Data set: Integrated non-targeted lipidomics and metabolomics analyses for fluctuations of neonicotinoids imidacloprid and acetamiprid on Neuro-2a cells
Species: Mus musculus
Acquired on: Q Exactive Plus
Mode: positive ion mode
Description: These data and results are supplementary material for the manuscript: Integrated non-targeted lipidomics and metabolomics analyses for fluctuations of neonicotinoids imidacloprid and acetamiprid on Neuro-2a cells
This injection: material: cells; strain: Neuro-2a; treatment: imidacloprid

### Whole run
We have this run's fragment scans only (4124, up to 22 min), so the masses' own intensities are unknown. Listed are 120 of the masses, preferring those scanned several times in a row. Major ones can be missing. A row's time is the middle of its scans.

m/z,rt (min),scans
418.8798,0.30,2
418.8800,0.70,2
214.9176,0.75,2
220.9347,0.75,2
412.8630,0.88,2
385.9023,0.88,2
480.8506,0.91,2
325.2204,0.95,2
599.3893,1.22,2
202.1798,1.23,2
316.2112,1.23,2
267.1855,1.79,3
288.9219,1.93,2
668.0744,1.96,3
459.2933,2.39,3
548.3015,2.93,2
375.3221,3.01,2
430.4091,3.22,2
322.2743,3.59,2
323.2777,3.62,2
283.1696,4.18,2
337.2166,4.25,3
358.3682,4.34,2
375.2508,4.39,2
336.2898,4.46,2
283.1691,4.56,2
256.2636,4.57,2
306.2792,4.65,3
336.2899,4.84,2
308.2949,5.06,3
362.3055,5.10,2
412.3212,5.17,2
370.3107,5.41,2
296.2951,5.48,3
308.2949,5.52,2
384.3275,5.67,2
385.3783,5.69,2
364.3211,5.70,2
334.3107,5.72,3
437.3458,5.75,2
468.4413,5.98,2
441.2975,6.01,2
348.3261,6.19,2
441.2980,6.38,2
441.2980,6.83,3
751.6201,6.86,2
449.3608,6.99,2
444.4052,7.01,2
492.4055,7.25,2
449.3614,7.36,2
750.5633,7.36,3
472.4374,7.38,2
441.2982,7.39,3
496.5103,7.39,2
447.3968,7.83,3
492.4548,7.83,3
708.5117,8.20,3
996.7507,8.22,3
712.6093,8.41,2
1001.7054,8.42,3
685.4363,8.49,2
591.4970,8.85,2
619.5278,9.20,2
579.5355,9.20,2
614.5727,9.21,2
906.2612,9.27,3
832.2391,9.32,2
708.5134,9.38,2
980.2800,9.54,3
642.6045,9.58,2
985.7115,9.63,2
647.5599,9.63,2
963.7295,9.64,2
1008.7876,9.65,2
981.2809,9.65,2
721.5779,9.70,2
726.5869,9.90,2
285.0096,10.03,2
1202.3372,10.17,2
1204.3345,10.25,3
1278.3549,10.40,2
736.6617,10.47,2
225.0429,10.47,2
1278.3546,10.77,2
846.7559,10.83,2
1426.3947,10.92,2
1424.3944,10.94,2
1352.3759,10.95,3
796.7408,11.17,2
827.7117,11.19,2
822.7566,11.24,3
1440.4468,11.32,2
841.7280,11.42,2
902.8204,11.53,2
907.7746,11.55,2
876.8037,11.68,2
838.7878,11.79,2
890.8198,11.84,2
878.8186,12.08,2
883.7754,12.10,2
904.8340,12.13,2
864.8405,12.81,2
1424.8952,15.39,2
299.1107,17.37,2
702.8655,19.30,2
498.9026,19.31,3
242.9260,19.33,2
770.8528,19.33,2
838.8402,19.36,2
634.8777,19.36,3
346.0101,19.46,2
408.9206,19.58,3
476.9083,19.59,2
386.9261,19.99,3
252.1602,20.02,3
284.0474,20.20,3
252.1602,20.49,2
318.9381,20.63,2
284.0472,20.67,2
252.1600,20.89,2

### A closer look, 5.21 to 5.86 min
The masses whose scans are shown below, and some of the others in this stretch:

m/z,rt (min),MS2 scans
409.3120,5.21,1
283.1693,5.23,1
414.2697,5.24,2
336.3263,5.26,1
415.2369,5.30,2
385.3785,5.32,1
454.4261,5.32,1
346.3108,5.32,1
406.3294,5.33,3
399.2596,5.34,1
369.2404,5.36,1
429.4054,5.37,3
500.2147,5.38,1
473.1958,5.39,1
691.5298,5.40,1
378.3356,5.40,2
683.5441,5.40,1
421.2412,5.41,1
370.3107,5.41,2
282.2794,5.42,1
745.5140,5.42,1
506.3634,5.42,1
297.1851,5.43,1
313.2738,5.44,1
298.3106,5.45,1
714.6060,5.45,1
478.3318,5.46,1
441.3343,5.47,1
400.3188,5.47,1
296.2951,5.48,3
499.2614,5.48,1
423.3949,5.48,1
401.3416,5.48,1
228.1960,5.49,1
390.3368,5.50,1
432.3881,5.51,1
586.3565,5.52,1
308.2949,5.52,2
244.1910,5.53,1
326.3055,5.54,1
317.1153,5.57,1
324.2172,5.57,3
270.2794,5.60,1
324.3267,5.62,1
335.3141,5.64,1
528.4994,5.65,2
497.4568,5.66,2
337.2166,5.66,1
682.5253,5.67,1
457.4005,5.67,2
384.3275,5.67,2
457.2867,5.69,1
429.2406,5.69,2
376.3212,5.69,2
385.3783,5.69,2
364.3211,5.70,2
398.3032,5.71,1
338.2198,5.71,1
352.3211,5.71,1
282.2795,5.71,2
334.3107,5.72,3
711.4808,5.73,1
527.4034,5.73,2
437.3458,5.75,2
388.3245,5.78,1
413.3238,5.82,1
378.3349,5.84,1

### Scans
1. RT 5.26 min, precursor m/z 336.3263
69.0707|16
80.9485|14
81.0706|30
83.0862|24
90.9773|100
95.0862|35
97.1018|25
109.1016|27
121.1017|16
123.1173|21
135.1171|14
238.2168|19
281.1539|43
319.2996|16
Best ion formula, uncertain: C22H42NO+.
Peak assignments:
69.0707 C5H9+
81.0706 C6H9+
83.0862 C6H11+
95.0862 C7H11+
97.1018 C7H13+
109.1016 C8H13+
121.1017 C9H13+
135.1171 C10H15+
238.2168 C15H28NO+ (loss of C7H14)
319.2996 C22H39O+ (loss of NH3)

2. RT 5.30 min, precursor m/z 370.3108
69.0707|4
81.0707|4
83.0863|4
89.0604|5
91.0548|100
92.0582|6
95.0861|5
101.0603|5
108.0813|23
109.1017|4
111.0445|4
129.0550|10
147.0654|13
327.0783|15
Likely the lipid FA 18:2 amide of benzylamine (C25H39NO, [M+H]+).
Peak assignments:
81.0707 C6H9+
91.0548 C7H7+
95.0861 C7H11+
108.0813 C7H10N+
109.1017 C8H13+

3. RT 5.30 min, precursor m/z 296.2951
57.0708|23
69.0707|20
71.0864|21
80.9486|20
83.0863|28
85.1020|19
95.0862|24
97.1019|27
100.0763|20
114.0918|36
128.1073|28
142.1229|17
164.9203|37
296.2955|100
The ion is C19H38NO+.
Peak assignments:
57.0708 C4H9+
69.0707 C5H9+
71.0864 C5H11+
83.0863 C6H11+
85.1020 C6H13+
95.0862 C7H11+
97.1019 C7H13+ (loss of C12H25NO)
100.0763 C5H10NO+ (loss of C14H28)
114.0918 C6H12NO+ (loss of C13H26)
128.1073 C7H14NO+ (loss of C12H24)
142.1229 C8H16NO+ (loss of C11H22)
296.2955 C19H38NO+ (precursor)

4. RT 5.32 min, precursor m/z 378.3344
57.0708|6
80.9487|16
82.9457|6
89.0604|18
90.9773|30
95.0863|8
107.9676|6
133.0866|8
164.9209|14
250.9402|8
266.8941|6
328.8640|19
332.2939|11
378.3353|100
The ion is C22H45NNaO2+. This ion alone may not settle the call.

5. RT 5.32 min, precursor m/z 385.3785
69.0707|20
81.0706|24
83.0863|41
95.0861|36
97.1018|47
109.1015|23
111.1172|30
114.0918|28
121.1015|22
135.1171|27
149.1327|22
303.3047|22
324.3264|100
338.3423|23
Tentative formulas, best first: C23H49N2O2+ 0.53. Top candidate: [M+H]+ of C23H48N2O2. Under C23H49N2O2+: assigned product ions: 338.3423 C22H44NO+, 324.3264 C21H42NO+, 303.3047 C22H39+, 149.1327 C11H17+, 135.1171 C10H15+, 121.1015 C9H13+, 114.0918 C6H12NO+, 111.1172 C8H15+, 109.1015 C8H13+, 97.1018 C7H13+, 95.0861 C7H11+, 83.0863 C6H11+, 81.0706 C6H9+, 69.0707 C5H9+.

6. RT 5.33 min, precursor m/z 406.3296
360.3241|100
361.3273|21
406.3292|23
Best ion formula, uncertain: C23H45NNaO3+.
Peak assignments:
360.3241 C22H43NNaO+ (loss of CH2O2)
406.3292 C23H45NNaO3+ (precursor)
Candidates for C23H45NO3 [M+Na]+, with the chance of each:
26% Serinolamide A, CCCCCCCCCCCCCC=CCCC(=O)N(C)C(CO)COC
74% none of these

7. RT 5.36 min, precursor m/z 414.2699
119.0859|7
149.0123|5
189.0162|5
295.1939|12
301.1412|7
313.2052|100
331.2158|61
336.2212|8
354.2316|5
Best ion formula, uncertain: C18H40NO9+. The call may need more than this one scan. Some main peaks are unassigned, so the spectrum may be mixed.

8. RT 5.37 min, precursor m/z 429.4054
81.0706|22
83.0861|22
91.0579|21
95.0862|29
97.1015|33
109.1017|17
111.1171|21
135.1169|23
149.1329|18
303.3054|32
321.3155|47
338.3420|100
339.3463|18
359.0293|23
Best ion formula, uncertain: C25H53N2O3+. This scan alone may not settle the call.
Peak assignments:
81.0706 C6H9+
83.0861 C6H11+
95.0862 C7H11+
97.1015 C7H13+
109.1017 C8H13+
111.1171 C8H15+
135.1169 C10H15+
149.1329 C11H17+
303.3054 C22H39+
321.3155 C22H41O+
338.3420 C22H44NO+ (loss of C3H9NO2)

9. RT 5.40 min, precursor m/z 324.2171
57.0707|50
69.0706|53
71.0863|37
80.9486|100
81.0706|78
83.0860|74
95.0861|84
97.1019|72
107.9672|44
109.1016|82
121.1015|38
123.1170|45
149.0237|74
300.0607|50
Best ion formula, uncertain: C18H30NO4+.
Peak assignments:
57.0707 C4H9+
69.0706 C5H9+
71.0863 C5H11+
81.0706 C6H9+
83.0860 C6H11+
95.0861 C7H11+
97.1019 C7H13+
109.1016 C8H13+
121.1015 C9H13+
149.0237 C8H5O3+

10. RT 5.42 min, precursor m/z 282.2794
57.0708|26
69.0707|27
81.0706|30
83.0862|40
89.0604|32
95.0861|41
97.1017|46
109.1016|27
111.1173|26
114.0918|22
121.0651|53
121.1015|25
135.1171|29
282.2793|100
The ion is C18H36NO+.
Peak assignments:
57.0708 C4H9+
69.0707 C5H9+
81.0706 C6H9+
83.0862 C6H11+ (loss of C12H25NO)
95.0861 C7H11+ (loss of C11H25NO)
97.1017 C7H13+ (loss of C11H23NO)
109.1016 C8H13+ (loss of C10H23NO)
111.1173 C8H15+ (loss of C10H21NO)
114.0918 C6H12NO+ (loss of C12H24)
121.1015 C9H13+
135.1171 C10H15+
282.2793 C18H36NO+ (precursor)

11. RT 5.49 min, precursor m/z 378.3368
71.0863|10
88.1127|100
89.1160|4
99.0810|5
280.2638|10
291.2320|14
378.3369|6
Best ion formula, uncertain: C24H44NO2+. Likely class: Fatty Acyls.
Peak assignments:
71.0863 C5H11+
88.1127 C5H14N+
99.0810 C6H11O+
280.2638 C18H34NO+ (loss of C6H10O)
291.2320 C19H31O2+ (loss of C5H13N)
378.3369 C24H44NO2+ (precursor)

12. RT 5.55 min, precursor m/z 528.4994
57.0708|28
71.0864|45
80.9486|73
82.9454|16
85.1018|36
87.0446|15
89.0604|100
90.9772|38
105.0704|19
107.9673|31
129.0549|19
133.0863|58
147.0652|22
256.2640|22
Best ion formula, uncertain: C32H66NO4+. This ion alone may not settle the call.
Peak assignments:
57.0708 C4H9+
71.0864 C5H11+
85.1018 C6H13+
87.0446 C4H7O2+
105.0704 C8H9+
129.0549 C6H9O3+
147.0652 C6H11O4+
256.2640 C16H34NO+

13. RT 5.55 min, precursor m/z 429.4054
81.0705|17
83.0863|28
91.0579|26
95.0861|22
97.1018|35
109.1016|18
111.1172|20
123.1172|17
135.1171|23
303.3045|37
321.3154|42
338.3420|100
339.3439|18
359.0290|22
Best ion formula, uncertain: C25H53N2O3+. This scan alone may not settle the call.
Peak assignments:
81.0705 C6H9+
83.0863 C6H11+
95.0861 C7H11+
97.1018 C7H13+
109.1016 C8H13+
111.1172 C8H15+
135.1171 C10H15+
303.3045 C22H39+
321.3154 C22H41O+
338.3420 C22H44NO+ (loss of C3H9NO2)

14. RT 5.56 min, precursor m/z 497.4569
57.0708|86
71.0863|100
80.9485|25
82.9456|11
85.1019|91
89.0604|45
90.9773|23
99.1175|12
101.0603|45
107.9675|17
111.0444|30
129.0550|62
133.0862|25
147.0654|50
Fragments with one fitting formula: 111.0444 C6H7O2+, 101.0603 C5H9O2+, 99.1175 C7H15+, 89.0604 C4H9O2+, 85.1019 C6H13+, 71.0863 C5H11+, 57.0708 C4H9+. Often a marker: 89.0604 (polyethylene glycol unit); isomers are possible.

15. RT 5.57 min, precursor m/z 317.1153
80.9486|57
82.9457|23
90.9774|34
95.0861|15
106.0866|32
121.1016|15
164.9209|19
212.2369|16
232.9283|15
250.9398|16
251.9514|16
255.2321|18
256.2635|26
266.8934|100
Fragments with one fitting formula: 121.1016 C9H13+, 106.0866 C4H12NO2+, 95.0861 C7H11+.

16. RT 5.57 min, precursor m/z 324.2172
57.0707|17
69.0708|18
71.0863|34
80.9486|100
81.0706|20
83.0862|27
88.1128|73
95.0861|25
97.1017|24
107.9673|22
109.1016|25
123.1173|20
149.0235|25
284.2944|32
Best ion formula, uncertain: C18H30NO4+.
Peak assignments:
57.0707 C4H9+
69.0708 C5H9+
71.0863 C5H11+
81.0706 C6H9+
83.0862 C6H11+
95.0861 C7H11+
97.1017 C7H13+
109.1016 C8H13+
149.0235 C8H5O3+

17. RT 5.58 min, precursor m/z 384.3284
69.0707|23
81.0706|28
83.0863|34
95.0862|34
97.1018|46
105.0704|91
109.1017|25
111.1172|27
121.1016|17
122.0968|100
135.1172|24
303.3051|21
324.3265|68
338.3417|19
Best ion formula, uncertain: C26H42NO+. This scan alone may not settle the call.
Peak assignments:
69.0707 C5H9+
81.0706 C6H9+
83.0863 C6H11+
95.0862 C7H11+
97.1018 C7H13+
105.0704 C8H9+
109.1017 C8H13+
111.1172 C8H15+
121.1016 C9H13+
122.0968 C8H12N+
135.1172 C10H15+
303.3051 C22H39+ (loss of C4H3NO)

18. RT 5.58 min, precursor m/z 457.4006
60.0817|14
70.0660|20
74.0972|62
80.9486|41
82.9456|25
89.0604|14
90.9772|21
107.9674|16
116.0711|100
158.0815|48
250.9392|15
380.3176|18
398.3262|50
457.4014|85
Fragments with one fitting formula: 116.0711 C5H10NO2+, 89.0604 C4H9O2+, 74.0972 C4H12N+, 70.0660 C4H8N+, 60.0817 C3H10N+. Often a marker: 70.0660 (proline immonium); isomers are possible.

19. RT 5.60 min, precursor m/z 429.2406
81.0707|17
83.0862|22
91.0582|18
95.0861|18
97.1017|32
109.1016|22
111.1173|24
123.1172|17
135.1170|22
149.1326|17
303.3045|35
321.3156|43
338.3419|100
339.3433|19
Fragments with one fitting formula: 149.1326 C11H17+, 135.1170 C10H15+, 111.1173 C8H15+, 109.1016 C8H13+, 97.1017 C7H13+, 95.0861 C7H11+, 83.0862 C6H11+, 81.0707 C6H9+.

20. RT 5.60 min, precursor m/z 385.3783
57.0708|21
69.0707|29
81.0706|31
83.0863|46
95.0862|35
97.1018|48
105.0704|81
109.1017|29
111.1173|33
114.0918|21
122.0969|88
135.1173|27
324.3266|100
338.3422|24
Fragments with one fitting formula: 135.1173 C10H15+, 122.0969 C8H12N+, 114.0918 C6H12NO+, 111.1173 C8H15+, 109.1017 C8H13+, 105.0704 C8H9+, 97.1018 C7H13+, 95.0862 C7H11+, 83.0863 C6H11+, 81.0706 C6H9+, 69.0707 C5H9+, 57.0708 C4H9+. Tentative formulas, best first: C23H49N2O2+ 0.40.

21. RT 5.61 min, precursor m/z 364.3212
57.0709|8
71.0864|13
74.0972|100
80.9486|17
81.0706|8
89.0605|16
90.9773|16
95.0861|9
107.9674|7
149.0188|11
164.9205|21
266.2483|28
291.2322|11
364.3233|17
Likely formula C23H41NO2 ([M+H]+, ion C23H42NO2+).
Peak assignments:
57.0709 C4H9+
71.0864 C5H11+
74.0972 C4H12N+
81.0706 C6H9+
95.0861 C7H11+
266.2483 C17H32NO+ (loss of C6H10O)
291.2322 C19H31O2+ (loss of C4H11N)
364.3233 C23H42NO2+ (precursor)

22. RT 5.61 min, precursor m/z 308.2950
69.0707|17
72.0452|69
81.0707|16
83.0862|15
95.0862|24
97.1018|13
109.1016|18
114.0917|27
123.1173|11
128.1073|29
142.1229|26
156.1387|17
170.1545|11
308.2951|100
Tentatively the lipid FA 18:2 amide of dimethylamine (C20H37NO, [M+H]+).
Peak assignments:
69.0707 C5H9+
72.0452 C3H6NO+
81.0707 C6H9+
83.0862 C6H11+
95.0862 C7H11+
97.1018 C7H13+
109.1016 C8H13+ (loss of C12H25NO)
114.0917 C6H12NO+ (loss of C14H26)
128.1073 C7H14NO+ (loss of C13H24)
142.1229 C8H16NO+ (loss of C12H22)
156.1387 C9H18NO+ (loss of C11H20)
170.1545 C10H20NO+ (loss of C10H18)
308.2951 C20H38NO+ (precursor)

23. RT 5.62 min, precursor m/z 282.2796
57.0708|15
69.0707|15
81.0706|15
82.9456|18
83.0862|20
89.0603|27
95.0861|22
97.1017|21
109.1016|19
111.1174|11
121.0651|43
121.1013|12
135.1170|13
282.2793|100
The ion is C18H36NO+.
Peak assignments:
57.0708 C4H9+
69.0707 C5H9+
81.0706 C6H9+
83.0862 C6H11+ (loss of C12H25NO)
95.0861 C7H11+ (loss of C11H25NO)
97.1017 C7H13+ (loss of C11H23NO)
109.1016 C8H13+ (loss of C10H23NO)
111.1174 C8H15+ (loss of C10H21NO)
121.1013 C9H13+
135.1170 C10H15+
282.2793 C18H36NO+ (precursor)

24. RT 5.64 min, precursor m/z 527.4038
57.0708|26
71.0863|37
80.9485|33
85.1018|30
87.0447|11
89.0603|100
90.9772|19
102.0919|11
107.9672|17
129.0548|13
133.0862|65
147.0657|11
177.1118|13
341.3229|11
Fragments with one fitting formula: 102.0919 C5H12NO+, 89.0603 C4H9O2+, 87.0447 C4H7O2+, 85.1018 C6H13+, 71.0863 C5H11+, 57.0708 C4H9+. Often a marker: 89.0603 (polyethylene glycol unit); isomers are possible.

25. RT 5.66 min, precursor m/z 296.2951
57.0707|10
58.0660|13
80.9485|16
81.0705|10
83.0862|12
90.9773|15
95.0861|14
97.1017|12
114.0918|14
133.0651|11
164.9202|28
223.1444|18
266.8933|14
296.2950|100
The ion is C19H38NO+.
Peak assignments:
57.0707 C4H9+
58.0660 C3H8N+
81.0705 C6H9+
83.0862 C6H11+
95.0861 C7H11+
97.1017 C7H13+ (loss of C12H25NO)
114.0918 C6H12NO+ (loss of C13H26)
296.2950 C19H38NO+ (precursor)

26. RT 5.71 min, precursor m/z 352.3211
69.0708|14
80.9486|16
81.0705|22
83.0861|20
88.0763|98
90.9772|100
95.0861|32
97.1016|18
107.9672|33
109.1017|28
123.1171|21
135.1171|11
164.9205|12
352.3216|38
The ion is C22H42NO2+.
Peak assignments:
69.0708 C5H9+
81.0705 C6H9+
83.0861 C6H11+
88.0763 C4H10NO+
95.0861 C7H11+
97.1016 C7H13+
109.1017 C8H13+
135.1171 C10H15+
352.3216 C22H42NO2+ (precursor)

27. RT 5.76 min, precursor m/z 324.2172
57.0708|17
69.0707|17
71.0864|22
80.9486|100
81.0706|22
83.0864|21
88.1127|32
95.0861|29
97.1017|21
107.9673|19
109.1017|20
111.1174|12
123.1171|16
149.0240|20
Best ion formula, uncertain: C18H30NO4+.
Peak assignments:
57.0708 C4H9+
69.0707 C5H9+
71.0864 C5H11+
81.0706 C6H9+
83.0864 C6H11+
95.0861 C7H11+
97.1017 C7H13+
109.1017 C8H13+
111.1174 C8H15+
149.0240 C8H5O3+

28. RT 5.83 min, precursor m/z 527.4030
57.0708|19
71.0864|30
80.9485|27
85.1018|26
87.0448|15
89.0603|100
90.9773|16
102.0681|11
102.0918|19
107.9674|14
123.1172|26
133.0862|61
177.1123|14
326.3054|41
Fragments with one fitting formula: 102.0918 C5H12NO+, 89.0603 C4H9O2+, 87.0448 C4H7O2+, 85.1018 C6H13+, 71.0864 C5H11+, 57.0708 C4H9+. Often a marker: 89.0603 (polyethylene glycol unit); isomers are possible.

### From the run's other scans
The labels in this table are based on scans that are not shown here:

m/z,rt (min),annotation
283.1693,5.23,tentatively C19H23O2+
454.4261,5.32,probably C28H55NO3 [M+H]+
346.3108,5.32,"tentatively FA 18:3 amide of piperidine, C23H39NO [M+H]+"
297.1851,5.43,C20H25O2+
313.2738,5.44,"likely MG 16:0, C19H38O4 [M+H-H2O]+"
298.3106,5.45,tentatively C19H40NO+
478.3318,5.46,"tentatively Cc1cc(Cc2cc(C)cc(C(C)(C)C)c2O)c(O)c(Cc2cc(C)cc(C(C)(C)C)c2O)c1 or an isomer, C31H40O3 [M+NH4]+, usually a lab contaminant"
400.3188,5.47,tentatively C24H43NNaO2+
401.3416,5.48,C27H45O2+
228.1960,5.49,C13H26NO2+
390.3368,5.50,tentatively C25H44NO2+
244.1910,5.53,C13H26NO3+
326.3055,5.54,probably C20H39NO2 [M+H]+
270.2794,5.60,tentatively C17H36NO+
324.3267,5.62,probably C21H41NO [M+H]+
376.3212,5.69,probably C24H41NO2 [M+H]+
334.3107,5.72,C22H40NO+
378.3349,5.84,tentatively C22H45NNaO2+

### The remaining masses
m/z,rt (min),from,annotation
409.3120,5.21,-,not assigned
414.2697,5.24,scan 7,tentatively C18H40NO9+ (the spectrum may be mixed)
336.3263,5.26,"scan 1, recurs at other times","tentatively C22H42NO+ (perhaps background, or a peak's tail)"
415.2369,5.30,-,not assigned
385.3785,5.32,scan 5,not assigned
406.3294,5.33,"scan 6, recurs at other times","tentatively C23H45NNaO3+ (perhaps background, or a peak's tail)"
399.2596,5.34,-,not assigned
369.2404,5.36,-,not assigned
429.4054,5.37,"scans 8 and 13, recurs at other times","tentatively C25H53N2O3+ (perhaps background, or a peak's tail)"
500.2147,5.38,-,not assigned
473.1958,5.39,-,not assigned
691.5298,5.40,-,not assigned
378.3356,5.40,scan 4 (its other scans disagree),probably C22H45NNaO2+
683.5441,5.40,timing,probably [2M+Na]+ of the molecule that gives 313.2738 (likely MG 16:0)
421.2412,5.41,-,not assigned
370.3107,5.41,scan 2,"likely FA 18:2 amide of benzylamine, C25H39NO [M+H]+"
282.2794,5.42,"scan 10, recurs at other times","C18H36NO+ (perhaps background, or a peak's tail)"
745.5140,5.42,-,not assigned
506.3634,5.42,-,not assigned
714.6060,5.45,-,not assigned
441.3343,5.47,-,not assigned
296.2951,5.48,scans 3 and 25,C19H38NO+
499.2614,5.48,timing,"probably [M+K]+ of the molecule that gives 478.3318 (C31H40O3), usually a lab contaminant"
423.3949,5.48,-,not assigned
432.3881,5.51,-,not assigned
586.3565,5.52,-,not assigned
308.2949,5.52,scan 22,"tentatively FA 18:2 amide of dimethylamine, C20H37NO [M+H]+"
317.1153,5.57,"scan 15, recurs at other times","not assigned (perhaps background, or a peak's tail)"
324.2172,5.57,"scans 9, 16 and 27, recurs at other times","tentatively C18H30NO4+ (perhaps background, or a peak's tail)"
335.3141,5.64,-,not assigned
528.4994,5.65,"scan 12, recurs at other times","tentatively C32H66NO4+ (perhaps background, or a peak's tail)"
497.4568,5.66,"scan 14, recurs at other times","not assigned (perhaps background, or a peak's tail)"
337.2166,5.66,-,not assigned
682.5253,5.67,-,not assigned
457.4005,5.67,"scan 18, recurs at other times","not assigned (perhaps background, or a peak's tail)"
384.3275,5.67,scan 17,tentatively C26H42NO+
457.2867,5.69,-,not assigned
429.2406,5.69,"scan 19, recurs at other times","not assigned (perhaps background, or a peak's tail)"
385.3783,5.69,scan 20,not assigned
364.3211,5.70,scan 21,probably C23H41NO2 [M+H]+
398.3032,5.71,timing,probably [M+Na]+ of the molecule that gives 376.3212 (C24H41NO2)
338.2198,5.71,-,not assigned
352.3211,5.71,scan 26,C22H42NO2+
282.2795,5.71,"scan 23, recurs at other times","C18H36NO+ (perhaps background, or a peak's tail)"
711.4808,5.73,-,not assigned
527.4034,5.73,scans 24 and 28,not assigned
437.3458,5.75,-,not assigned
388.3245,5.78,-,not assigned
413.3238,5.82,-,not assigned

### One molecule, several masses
- At 5.44 min, 2 masses probably come from one molecule, likely MG 16:0 (C19H38O4): 313.2738 [M+H-H2O]+ and 683.5441 [2M+Na]+.
- At 5.46 min, 2 masses probably come from one molecule, tentatively Cc1cc(Cc2cc(C)cc(C(C)(C)C)c2O)c(O)c(Cc2cc(C)cc(C(C)(C)C)c2O)c1 or an isomer (C31H40O3), usually a lab contaminant: 478.3318 [M+NH4]+ and 499.2614 [M+K]+.
- At 5.69 min, 2 masses probably come from one molecule, C24H41NO2: 376.3212 [M+H]+ and 398.3032 [M+Na]+.